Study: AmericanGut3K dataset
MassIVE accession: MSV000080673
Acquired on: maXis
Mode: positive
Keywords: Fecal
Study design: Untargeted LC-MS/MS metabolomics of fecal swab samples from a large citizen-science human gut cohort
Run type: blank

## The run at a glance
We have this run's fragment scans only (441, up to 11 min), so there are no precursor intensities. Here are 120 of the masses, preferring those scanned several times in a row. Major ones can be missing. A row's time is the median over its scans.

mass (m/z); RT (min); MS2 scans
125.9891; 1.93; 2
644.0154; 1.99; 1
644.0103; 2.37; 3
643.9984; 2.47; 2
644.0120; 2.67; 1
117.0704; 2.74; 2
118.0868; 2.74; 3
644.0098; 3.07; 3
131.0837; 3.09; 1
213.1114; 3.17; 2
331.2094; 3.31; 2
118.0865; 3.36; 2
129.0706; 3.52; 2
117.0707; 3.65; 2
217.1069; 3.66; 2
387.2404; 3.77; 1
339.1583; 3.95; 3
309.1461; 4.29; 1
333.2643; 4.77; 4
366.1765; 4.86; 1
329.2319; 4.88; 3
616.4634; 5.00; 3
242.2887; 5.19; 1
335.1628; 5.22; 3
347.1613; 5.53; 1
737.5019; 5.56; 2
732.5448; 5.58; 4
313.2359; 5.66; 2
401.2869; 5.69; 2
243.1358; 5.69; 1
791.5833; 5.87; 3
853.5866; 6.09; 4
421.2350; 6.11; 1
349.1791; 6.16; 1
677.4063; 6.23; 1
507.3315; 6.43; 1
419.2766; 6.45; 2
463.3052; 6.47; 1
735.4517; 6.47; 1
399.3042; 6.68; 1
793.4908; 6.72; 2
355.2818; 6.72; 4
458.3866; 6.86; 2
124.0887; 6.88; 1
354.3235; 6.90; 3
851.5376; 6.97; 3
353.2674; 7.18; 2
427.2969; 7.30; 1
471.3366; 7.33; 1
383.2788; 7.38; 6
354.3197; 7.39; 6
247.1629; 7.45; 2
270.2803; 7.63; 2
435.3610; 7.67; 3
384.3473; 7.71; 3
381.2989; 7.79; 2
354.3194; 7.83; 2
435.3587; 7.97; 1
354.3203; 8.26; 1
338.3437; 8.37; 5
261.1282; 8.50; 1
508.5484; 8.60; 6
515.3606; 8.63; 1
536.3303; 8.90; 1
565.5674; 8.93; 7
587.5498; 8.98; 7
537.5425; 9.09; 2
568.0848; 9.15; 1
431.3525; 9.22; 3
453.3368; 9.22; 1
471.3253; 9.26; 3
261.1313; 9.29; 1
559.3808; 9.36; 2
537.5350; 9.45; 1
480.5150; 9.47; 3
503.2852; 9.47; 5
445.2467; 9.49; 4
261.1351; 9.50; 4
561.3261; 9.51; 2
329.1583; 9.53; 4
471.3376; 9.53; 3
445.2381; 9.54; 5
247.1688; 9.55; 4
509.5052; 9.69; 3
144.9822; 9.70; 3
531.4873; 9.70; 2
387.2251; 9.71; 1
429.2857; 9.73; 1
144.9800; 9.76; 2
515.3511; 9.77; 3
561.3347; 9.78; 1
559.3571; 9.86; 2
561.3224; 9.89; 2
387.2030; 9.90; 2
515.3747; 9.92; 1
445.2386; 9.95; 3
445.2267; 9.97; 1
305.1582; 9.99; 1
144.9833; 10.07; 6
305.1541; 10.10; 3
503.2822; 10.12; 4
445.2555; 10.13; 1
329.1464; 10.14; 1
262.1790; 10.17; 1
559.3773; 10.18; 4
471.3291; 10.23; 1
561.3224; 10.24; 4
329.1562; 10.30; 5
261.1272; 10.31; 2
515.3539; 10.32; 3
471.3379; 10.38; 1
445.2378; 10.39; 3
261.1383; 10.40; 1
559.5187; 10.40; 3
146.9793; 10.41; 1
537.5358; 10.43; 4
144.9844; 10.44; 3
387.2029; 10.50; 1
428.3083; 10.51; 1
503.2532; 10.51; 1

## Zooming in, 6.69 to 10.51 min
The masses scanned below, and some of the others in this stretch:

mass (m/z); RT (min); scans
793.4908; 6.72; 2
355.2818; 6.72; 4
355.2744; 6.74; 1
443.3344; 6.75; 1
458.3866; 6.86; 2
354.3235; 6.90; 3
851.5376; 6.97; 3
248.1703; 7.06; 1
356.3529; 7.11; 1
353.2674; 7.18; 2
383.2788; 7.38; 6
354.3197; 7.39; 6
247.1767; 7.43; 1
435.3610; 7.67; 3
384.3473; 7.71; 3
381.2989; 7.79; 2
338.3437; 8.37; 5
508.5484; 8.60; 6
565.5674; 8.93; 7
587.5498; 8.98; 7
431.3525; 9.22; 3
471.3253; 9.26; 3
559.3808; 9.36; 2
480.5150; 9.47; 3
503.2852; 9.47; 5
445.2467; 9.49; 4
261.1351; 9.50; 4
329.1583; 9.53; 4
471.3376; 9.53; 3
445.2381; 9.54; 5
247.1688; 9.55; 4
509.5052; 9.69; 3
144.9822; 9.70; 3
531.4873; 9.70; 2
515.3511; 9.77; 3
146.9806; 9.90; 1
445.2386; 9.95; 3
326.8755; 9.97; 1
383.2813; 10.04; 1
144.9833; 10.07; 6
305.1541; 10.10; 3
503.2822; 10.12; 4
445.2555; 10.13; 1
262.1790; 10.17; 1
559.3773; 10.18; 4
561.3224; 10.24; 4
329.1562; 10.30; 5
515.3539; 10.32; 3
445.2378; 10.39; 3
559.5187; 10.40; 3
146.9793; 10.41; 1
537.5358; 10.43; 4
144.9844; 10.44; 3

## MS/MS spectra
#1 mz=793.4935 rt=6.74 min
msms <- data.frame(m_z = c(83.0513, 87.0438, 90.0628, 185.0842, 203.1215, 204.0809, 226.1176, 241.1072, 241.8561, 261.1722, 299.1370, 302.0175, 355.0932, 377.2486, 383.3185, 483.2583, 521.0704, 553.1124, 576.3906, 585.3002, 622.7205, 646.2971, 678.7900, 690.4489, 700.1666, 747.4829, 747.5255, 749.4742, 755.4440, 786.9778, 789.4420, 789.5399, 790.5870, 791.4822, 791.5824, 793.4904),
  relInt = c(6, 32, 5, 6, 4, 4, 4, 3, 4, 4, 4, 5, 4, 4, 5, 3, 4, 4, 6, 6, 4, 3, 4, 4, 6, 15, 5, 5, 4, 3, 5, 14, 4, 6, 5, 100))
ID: Composition C38H74NaO15+; not identified further. Another ion of the same compound would help confirm this.

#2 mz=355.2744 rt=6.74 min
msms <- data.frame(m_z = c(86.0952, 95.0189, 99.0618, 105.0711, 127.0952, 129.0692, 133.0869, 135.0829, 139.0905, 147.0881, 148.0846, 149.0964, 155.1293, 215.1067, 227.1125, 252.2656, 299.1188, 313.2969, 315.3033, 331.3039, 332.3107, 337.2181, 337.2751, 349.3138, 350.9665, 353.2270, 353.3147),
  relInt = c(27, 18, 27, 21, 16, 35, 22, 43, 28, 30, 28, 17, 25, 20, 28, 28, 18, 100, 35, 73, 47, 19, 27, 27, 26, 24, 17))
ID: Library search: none. Formula: undetermined. Small ions: 149.0964 C10H13O+, 129.0692 C10H9+, 86.0952 C5H12N+.

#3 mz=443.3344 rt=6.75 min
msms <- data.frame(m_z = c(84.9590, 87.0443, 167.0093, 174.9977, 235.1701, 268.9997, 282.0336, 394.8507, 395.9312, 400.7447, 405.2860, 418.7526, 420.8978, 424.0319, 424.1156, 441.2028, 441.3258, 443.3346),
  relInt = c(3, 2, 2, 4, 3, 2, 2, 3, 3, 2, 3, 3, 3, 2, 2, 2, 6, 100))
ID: Composition C23H48NaO6+; not identified further. Another ion of the same compound would help confirm this.

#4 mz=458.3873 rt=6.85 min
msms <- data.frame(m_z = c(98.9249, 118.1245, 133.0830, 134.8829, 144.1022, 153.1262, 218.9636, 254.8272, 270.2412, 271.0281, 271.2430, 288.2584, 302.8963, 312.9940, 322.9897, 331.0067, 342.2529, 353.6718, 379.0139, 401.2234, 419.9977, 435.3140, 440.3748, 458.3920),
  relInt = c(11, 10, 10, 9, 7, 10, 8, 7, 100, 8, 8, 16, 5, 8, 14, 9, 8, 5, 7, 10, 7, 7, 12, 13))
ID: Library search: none. Formula: undetermined. Precursor loses H2O to 440.3748. Small ions: 144.1022 C7H14NO2+.

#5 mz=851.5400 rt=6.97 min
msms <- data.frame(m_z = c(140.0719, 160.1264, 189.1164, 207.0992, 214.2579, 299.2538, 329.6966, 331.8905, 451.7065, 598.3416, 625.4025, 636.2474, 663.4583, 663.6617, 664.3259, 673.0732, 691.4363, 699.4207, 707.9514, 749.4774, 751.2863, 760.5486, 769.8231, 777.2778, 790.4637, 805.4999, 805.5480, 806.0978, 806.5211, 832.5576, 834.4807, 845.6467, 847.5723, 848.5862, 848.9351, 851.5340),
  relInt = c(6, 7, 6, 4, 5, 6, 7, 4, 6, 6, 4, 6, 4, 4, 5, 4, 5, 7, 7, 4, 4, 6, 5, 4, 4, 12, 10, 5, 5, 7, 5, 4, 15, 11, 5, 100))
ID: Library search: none. Formula: undetermined. Precursor loses CH3NO to 806.5211, C2H6O to 805.4999.

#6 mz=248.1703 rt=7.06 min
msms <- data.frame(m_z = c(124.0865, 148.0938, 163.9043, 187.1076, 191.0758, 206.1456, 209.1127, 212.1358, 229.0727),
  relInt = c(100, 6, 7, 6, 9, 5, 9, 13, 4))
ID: Tentative composition C12H19N6+. What was isolated is the M+1 isotope of that ion.

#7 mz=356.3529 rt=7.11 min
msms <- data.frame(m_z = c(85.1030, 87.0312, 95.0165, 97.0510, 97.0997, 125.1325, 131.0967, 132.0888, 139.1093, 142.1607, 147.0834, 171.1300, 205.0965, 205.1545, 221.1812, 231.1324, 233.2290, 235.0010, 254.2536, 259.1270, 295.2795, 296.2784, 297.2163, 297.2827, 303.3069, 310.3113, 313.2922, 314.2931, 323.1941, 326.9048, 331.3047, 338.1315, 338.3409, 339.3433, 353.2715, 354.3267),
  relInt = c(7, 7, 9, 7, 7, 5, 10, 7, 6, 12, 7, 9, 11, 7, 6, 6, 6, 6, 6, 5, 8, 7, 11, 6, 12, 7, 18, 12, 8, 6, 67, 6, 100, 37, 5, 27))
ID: Composition C22H46NO2+; not identified further. Much of the strong signal is not assigned to this ion.

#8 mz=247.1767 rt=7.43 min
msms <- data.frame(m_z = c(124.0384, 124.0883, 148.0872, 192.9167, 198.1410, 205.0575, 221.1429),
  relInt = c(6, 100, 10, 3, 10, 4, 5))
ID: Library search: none. Formula candidates: C10H23N4O3+, score 0.13.

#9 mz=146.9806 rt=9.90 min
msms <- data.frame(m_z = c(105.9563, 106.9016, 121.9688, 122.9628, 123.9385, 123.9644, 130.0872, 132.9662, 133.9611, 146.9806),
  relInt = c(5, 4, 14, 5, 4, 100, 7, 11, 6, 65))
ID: Reads as inorganic or metal-containing ion.

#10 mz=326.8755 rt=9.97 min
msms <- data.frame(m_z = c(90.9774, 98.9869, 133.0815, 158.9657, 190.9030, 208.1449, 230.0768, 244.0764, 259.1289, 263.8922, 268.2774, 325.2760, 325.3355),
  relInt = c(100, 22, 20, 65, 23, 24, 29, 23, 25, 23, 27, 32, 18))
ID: Probably not a sample metabolite as such: salt cluster ion, C2H4O4Cl2F3Na3K+. A better scan would help confirm this.

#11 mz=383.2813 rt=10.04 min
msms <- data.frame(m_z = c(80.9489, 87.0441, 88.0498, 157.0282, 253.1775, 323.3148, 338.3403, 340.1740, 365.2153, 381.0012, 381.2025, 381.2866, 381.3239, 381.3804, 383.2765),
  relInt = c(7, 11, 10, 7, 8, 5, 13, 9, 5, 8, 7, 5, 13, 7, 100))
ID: Tentative composition C22H39O5+. A better scan would help confirm this.

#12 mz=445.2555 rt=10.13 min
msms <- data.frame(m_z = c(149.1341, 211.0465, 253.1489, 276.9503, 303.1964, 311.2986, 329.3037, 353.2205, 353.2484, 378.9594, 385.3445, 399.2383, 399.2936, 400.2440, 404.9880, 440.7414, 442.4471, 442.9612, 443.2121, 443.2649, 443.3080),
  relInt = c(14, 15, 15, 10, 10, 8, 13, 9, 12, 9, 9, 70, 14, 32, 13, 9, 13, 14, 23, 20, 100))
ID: Tentative composition C24H38NaO6+. A better scan would help confirm this.

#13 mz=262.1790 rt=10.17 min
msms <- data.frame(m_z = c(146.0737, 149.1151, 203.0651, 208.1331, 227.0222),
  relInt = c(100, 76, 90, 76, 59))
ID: Tentative composition C16H24NO2+.

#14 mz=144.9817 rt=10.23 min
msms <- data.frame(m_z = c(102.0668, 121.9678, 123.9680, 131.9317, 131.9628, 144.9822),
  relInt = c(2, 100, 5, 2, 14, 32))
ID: Reads as inorganic or metal-containing ion.

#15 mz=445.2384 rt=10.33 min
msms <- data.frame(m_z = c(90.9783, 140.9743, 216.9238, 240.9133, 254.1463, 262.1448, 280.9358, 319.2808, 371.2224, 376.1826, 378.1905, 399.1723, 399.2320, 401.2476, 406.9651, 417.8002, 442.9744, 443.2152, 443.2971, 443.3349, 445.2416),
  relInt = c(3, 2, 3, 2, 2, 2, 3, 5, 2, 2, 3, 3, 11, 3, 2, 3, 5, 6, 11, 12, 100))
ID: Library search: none. Formula: undetermined. Precursor loses CO2 to 401.2476, CH2O2 to 399.2320.

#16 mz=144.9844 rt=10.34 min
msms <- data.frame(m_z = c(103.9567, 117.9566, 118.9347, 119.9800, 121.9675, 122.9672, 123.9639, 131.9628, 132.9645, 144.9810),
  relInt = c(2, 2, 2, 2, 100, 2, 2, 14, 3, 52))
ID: Reads as inorganic or metal-containing ion. A better scan would help confirm this.

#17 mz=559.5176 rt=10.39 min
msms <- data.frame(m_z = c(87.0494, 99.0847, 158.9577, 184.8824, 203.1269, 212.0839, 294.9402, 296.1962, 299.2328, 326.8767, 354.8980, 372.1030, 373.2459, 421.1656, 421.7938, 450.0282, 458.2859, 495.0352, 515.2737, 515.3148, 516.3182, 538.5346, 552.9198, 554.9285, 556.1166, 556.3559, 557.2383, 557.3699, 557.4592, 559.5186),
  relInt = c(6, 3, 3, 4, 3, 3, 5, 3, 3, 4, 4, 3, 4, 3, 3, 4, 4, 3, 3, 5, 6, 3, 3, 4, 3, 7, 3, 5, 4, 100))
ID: Tentative composition C34H68N2NaO2+. Another ion of the same compound would help confirm this.

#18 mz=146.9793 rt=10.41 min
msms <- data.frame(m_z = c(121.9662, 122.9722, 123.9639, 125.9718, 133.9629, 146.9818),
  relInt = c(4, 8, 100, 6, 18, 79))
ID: Reads as inorganic or metal-containing ion.

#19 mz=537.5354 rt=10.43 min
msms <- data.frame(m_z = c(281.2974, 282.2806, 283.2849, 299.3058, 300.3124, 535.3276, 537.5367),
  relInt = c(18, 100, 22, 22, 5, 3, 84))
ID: Composition C34H69N2O2+; not identified further. A better scan would help confirm this.

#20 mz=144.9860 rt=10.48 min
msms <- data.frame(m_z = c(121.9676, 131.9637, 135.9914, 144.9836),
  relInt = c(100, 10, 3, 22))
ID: Tentative composition C5H2N2NaS+. Much of the strong signal is not assigned to this ion.

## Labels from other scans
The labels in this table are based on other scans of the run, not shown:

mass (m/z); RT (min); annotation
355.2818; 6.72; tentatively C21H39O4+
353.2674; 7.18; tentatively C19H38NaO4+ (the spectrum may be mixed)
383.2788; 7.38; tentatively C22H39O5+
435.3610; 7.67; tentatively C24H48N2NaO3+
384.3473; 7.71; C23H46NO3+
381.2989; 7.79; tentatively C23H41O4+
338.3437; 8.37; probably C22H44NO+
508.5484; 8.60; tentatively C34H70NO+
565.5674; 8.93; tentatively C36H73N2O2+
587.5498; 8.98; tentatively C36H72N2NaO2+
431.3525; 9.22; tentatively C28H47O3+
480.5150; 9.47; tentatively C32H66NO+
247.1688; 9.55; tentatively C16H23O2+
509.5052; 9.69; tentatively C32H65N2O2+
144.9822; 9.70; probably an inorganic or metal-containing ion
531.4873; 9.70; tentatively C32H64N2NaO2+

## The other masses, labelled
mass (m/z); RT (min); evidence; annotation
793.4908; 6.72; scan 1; probably C38H74NaO15+
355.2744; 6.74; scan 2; unlabelled
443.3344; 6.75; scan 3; probably C23H48NaO6+
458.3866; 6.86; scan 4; unlabelled
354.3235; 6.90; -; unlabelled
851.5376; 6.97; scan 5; unlabelled
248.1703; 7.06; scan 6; perhaps an isotope peak of C12H19N6+
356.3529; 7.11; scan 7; probably C22H46NO2+ (the spectrum may be mixed)
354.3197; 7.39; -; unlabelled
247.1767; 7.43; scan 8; unlabelled
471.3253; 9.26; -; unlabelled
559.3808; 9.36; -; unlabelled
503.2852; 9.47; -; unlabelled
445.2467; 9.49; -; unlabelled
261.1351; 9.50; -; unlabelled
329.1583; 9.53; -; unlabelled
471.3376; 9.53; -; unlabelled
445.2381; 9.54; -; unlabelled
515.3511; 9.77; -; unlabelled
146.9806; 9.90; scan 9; probably an inorganic or metal-containing ion
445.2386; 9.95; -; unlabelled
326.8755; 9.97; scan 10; probably a salt cluster ion
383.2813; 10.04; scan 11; tentatively C22H39O5+
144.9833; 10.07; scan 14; probably an inorganic or metal-containing ion
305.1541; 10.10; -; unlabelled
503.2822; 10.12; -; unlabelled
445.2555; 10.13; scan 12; tentatively C24H38NaO6+
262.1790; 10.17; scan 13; tentatively C16H24NO2+
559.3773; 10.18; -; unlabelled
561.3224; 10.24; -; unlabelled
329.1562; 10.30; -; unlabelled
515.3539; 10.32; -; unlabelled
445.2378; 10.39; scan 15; unlabelled
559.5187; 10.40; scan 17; tentatively C34H68N2NaO2+
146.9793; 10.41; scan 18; probably an inorganic or metal-containing ion
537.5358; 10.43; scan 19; probably C34H69N2O2+
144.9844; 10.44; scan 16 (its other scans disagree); probably an inorganic or metal-containing ion